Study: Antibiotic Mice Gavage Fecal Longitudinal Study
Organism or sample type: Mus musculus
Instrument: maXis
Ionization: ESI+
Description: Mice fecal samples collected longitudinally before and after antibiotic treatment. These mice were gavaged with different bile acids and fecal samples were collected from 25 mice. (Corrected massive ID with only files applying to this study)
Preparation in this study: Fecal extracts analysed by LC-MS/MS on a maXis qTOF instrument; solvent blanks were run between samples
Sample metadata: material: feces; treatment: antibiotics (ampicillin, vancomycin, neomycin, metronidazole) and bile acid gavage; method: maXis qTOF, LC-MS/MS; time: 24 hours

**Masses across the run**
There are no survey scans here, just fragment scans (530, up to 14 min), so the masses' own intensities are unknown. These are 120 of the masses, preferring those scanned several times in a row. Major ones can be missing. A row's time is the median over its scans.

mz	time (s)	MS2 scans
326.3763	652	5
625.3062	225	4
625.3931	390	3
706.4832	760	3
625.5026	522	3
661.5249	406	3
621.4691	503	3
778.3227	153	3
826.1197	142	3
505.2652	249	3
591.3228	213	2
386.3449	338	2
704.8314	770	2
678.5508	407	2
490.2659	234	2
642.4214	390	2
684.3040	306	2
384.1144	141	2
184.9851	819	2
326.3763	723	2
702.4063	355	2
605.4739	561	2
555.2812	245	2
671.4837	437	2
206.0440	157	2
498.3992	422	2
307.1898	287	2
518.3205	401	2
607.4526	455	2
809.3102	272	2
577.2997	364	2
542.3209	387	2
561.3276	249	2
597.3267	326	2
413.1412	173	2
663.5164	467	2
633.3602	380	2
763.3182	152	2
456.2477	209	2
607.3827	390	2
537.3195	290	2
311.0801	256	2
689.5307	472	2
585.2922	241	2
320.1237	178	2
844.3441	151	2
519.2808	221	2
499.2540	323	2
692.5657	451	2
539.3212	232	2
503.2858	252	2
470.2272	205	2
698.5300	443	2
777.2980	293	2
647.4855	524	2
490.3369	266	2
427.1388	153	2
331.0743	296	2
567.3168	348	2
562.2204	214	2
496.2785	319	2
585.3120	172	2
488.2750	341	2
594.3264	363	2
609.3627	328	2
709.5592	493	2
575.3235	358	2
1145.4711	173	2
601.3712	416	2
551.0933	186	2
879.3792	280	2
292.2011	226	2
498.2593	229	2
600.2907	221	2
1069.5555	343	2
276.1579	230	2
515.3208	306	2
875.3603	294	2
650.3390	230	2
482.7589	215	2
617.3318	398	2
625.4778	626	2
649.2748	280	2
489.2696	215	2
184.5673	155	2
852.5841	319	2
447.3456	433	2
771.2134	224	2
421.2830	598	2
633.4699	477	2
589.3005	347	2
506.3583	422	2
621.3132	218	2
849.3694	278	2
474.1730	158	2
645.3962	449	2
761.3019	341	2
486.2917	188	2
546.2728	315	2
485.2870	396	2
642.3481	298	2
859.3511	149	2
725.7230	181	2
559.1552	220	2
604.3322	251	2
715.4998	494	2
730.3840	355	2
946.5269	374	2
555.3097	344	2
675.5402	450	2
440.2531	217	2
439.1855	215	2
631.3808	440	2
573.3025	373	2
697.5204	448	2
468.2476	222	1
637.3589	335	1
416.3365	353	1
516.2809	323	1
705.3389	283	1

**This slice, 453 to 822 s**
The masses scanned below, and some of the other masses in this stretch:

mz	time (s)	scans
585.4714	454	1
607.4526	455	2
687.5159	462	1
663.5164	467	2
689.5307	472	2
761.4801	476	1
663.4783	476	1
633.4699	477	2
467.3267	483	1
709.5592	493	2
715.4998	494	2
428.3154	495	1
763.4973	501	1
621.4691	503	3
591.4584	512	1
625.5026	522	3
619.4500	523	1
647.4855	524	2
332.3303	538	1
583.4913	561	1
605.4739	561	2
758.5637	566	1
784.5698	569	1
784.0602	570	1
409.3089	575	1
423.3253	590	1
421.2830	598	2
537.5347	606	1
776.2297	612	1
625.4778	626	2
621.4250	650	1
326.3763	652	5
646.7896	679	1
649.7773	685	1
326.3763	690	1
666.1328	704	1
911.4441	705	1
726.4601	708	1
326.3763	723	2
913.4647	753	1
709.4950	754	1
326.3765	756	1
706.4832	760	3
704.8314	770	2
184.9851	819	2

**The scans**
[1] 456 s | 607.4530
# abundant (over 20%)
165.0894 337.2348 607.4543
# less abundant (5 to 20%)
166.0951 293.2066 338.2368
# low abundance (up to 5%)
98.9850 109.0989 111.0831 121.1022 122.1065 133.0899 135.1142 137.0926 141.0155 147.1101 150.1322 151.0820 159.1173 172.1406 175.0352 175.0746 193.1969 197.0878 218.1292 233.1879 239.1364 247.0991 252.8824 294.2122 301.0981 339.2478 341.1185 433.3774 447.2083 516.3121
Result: Ion formula probably C34H64NaO7+. A better scan would help confirm this. Estimated probability 0.78.
Peaks: 137.0926 C7H14NaO+; 175.0746 C11H11O2+; 293.2066 C16H30NaO3+; 607.4543 C34H64NaO7+ precursor

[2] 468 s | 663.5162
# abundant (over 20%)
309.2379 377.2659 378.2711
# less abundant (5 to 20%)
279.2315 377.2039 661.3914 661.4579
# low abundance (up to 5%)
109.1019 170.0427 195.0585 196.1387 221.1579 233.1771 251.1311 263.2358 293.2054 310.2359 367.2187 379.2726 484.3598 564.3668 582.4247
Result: Ion formula probably C38H72NaO7+. Estimated probability 0.51.
Peaks: 109.1019 C8H13+; 279.2315 C18H31O2+; 309.2379 C17H34NaO3+; 377.2659 C21H38NaO4+

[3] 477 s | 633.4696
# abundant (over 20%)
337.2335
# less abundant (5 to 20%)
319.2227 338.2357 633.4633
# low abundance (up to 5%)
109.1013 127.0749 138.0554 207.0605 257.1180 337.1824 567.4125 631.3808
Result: Ion formula probably C36H66NaO7+. Estimated probability 0.71.
Peaks: 109.1013 C8H13+; 127.0749 C7H11O2+; 319.2227 C18H32NaO3+; 337.2335 C18H34NaO4+; 633.4633 C36H66NaO7+ precursor
Chance of each structure for C36H66O7 [M+Na]+: CCCCCC=CCC(O)C(O)CCCCCCCC(=O)OC(CCCCCCCC(=O)O)C(O)CC=CCCCCC (in silico), p=6%; CCCCCC=CCC(O)C(O)CCCCCCCC(=O)OC(CC=CCCCCC)C(O)CCCCCCCC(=O)O (in silico), p=3%; CCCCCCC(O)CC=CCCCCCCC(O)C(=O)OC(CCCCCCC=CCC(O)CCCCCC)C(=O)O (in silico), p=3%; none of these, p=88%

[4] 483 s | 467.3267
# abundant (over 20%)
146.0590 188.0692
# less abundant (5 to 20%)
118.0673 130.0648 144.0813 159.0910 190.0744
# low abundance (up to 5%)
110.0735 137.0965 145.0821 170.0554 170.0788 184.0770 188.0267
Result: C29H42N2O3, [M+H]+: FA 18:2 amide of tryptophan or an isomer (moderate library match). Double-bond position and branching are not determined.
Peaks: 130.0648 C9H8N+; 144.0813 C10H10N+; 146.0590 C9H8NO+; 159.0910 C10H11N2+; 188.0692 C11H10NO2+

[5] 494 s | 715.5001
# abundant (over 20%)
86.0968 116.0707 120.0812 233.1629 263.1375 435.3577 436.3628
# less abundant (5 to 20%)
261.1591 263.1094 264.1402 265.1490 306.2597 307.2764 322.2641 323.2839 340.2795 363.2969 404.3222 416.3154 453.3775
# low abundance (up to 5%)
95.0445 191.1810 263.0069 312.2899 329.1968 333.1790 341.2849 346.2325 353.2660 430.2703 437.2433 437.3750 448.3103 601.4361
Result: Ion C40H67N4O7+, likely [M+H]+ of C40H66N4O7; structure open. Estimated probability 0.93. Likely class: Polypeptides.
Peaks: 86.0968 C5H12N+; 116.0707 C5H10NO2+; 120.0812 C8H10N+; 233.1629 C14H21N2O+; 261.1591 C15H21N2O2+; 263.1375 C14H19N2O3+; 265.1490 C9H21N4O5+; 312.2899 C19H38NO2+; 333.1790 C18H25N2O4+; 346.2325 C16H32N3O5+; 363.2969 C17H39N4O4+; 416.3154 C26H42NO3+; 430.2703 C24H36N3O4+; 435.3577 C26H47N2O3+; 453.3775 C25H49N4O3+; 601.4361 C39H57N2O3+

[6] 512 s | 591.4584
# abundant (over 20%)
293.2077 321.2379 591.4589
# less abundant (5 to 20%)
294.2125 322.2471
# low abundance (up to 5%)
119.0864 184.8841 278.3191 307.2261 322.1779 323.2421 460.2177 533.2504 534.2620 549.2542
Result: Ion formula probably C34H64NaO6+. A better scan would help confirm this. Estimated probability 0.73.
Peaks: 293.2077 C16H30NaO3+; 307.2261 C19H31O3+; 321.2379 C18H34NaO3+; 591.4589 C34H64NaO6+ precursor

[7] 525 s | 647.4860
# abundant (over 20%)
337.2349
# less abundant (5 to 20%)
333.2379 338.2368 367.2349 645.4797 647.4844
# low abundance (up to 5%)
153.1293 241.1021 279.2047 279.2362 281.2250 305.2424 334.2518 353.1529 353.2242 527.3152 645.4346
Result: Ion formula probably C37H68NaO7+. Another ion of the same compound would help confirm this. Estimated probability 0.75.
Peaks: 333.2379 C19H34NaO3+

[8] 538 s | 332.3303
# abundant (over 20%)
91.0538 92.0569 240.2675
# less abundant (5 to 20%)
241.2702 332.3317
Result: Benzyl-dimethyl-tetradecylammonium, CCCCCCCCCCCCCC[N+](C)(C)Cc1ccccc1 or a close isomer (C23H42N, [M]+). Estimated probability 0.96.
Peaks: 91.0538 C7H7+; 240.2675 C16H34N+ (loss of C7H8); 332.3317 C23H42N+ precursor

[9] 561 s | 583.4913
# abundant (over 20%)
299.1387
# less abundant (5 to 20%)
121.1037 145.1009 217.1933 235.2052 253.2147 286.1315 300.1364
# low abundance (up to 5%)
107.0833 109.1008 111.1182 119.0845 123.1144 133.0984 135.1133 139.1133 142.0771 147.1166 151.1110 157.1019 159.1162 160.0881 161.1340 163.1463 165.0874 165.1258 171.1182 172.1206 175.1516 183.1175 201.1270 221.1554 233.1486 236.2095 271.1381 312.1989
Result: Ion formula probably C35H67O6+. Another ion of the same compound would help confirm this. Some main peaks are unassigned, so the spectrum may be mixed.

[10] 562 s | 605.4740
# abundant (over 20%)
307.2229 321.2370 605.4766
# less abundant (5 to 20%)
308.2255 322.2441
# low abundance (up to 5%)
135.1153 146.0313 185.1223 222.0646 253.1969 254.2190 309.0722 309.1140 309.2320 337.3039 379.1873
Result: Ion formula probably C35H66NaO6+. A better scan would help confirm this. Estimated probability 0.69.
Peaks: 307.2229 C17H32NaO3+; 605.4766 C35H66NaO6+ precursor

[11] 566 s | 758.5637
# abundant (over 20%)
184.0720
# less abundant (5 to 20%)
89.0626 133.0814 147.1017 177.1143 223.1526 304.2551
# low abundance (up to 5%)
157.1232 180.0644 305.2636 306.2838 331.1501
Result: PC 34:2, C42H80NO8P, [M+H]+; phosphatidylcholine by its class-specific fragments.
Peaks: 147.1017 C7H15O3+; 180.0644 C9H10NO3+; 184.0720 C5H15NO4P+; 223.1526 C10H23O5+; 331.1501 C12H28O8P+

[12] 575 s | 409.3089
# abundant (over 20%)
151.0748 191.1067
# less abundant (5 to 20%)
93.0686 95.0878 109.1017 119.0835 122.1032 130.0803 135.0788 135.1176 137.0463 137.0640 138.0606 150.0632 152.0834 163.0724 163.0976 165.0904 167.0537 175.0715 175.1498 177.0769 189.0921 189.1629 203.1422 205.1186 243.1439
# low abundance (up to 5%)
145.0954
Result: Ion C28H41O2+, likely [M+H]+ of C28H40O2; structure open. A better scan would help confirm this. Estimated probability 0.72.
Peaks: 93.0686 C7H9+; 109.1017 C8H13+; 151.0748 C9H11O2+; 165.0904 C10H13O2+; 189.1629 C14H21+; 191.1067 C12H15O2+; 203.1422 C14H19O+

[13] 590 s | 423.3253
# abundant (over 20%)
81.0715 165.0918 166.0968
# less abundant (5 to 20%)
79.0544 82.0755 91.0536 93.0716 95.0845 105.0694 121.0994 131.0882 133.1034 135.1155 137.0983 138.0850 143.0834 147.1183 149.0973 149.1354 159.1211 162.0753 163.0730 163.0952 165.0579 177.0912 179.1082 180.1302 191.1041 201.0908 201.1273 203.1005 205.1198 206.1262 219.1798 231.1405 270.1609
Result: Ion formula probably C29H43O2+.

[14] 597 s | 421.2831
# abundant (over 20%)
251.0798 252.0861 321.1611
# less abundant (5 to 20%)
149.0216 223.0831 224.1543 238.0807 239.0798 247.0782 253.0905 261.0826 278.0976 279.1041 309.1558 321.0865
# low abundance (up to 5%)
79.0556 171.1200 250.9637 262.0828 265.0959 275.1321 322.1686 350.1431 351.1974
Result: Ion C27H37N2O2+, likely [M+H]+ of C27H36N2O2; structure open. Estimated probability 0.93. Likely class: Anthracenes. A better scan would help confirm this.
Peaks: 239.0798 C14H11N2O2+; 251.0798 C15H11N2O2+; 265.0959 C16H13N2O2+; 321.1611 C20H21N2O2+
Chance of each structure for C27H36N2O2 [M+H]+: 1-(2-ethylhexylamino)-4-(pentylamino)anthracene-9,10-dione, CCCCCNc1ccc(NCC(CC)CCCC)c2c1C(=O)c1ccccc1C2=O, p=9%; CCCCCCCCNc1ccc(NCCCCC)c2c1C(=O)c1ccccc1C2=O (in silico), p=8%; CCCCC(CC)CNc1ccc(NCCC(C)C)c2c1C(=O)c1ccccc1C2=O, p=8%; none of these, p=75%

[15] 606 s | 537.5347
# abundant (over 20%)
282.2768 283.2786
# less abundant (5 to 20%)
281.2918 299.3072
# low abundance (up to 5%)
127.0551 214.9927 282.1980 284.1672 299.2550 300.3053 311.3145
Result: Ion C34H69N2O2+, likely [M+H]+ of C34H68N2O2; structure open. A better scan would help confirm this. Estimated probability 0.93.
Peaks: 282.2768 C18H36NO+
Chance of each structure for C34H68N2O2 [M+H]+: N-[2-(hexadecanoylamino)ethyl]hexadecanamide, CCCCCCCCCCCCCCCC(=O)NCCNC(=O)CCCCCCCCCCCCCCC, p=45%; none of these, p=55%

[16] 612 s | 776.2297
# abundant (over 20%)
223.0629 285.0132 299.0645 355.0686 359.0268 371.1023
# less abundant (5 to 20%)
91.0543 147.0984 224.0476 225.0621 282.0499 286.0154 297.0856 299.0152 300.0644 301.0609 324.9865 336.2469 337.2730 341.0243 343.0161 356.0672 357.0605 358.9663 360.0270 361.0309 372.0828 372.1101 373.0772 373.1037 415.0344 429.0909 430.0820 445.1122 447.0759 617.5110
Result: Likely siloxane background ion. A better scan would help confirm this. Estimated probability 0.93.

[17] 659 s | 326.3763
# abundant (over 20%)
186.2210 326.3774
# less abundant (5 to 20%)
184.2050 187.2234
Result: Didecyl-dimethylammonium, CCCCCCCCCC[N+](C)(C)CCCCCCCCCC or a close isomer (C22H48N, [M]+). Estimated probability 0.96.
Peaks: 184.2050 C12H26N+; 186.2210 C12H28N+; 326.3774 C22H48N+ precursor

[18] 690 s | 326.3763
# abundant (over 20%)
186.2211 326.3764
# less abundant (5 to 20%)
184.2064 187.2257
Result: Didecyl-dimethylammonium, CCCCCCCCCC[N+](C)(C)CCCCCCCCCC or a close isomer (C22H48N, [M]+). Estimated probability 0.96. Likely class: Organonitrogen compounds.
Peaks: 184.2064 C12H26N+; 186.2211 C12H28N+; 326.3764 C22H48N+ precursor

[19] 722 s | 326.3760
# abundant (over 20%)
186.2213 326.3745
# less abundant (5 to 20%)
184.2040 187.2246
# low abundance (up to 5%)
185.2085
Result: Ranked ion formulas (unconfirmed): C22H48N+, score 0.37.

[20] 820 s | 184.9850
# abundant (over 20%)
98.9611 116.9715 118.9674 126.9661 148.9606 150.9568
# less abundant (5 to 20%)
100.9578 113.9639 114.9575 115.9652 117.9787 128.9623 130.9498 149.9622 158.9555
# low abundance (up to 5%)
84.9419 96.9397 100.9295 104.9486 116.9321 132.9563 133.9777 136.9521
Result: Likely inorganic or metal-containing ion. Estimated probability 0.80.

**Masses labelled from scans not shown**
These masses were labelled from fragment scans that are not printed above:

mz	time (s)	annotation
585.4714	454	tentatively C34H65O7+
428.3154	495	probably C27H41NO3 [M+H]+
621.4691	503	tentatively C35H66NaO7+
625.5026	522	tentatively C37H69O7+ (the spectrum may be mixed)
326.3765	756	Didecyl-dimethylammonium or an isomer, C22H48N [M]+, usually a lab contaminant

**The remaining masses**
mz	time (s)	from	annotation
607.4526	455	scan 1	tentatively C34H64NaO7+
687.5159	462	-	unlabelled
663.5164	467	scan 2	tentatively C38H72NaO7+
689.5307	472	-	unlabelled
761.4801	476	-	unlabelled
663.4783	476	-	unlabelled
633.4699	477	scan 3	tentatively C36H66NaO7+
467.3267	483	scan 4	tentatively FA 18:2 amide of tryptophan or an isomer, C29H42N2O3 [M+H]+
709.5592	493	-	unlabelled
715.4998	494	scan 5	probably C40H66N4O7 [M+H]+
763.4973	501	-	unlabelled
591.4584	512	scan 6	tentatively C34H64NaO6+
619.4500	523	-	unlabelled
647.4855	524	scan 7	tentatively C37H68NaO7+
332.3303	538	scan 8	Benzyl-dimethyl-tetradecylammonium or an isomer, C23H42N [M]+, usually a lab contaminant
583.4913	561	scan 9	tentatively C35H67O6+ (the spectrum may be mixed)
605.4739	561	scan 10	tentatively C35H66NaO6+
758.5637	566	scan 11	PC 34:2, C42H80NO8P [M+H]+
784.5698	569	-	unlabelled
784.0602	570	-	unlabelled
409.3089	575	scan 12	probably C28H40O2 [M+H]+
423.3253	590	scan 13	tentatively C29H43O2+
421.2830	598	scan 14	probably C27H36N2O2 [M+H]+
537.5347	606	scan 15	probably C34H68N2O2 [M+H]+
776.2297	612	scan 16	probably a siloxane background ion
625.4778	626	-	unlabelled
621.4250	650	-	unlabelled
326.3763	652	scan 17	Didecyl-dimethylammonium or an isomer, C22H48N [M]+, usually a lab contaminant
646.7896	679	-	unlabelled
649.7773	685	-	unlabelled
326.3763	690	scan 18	Didecyl-dimethylammonium or an isomer, C22H48N [M]+, usually a lab contaminant
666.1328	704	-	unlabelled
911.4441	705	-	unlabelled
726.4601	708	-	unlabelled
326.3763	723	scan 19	unlabelled
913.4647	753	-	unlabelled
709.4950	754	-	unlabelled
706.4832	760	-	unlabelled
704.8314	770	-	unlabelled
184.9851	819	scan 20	probably an inorganic or metal-containing ion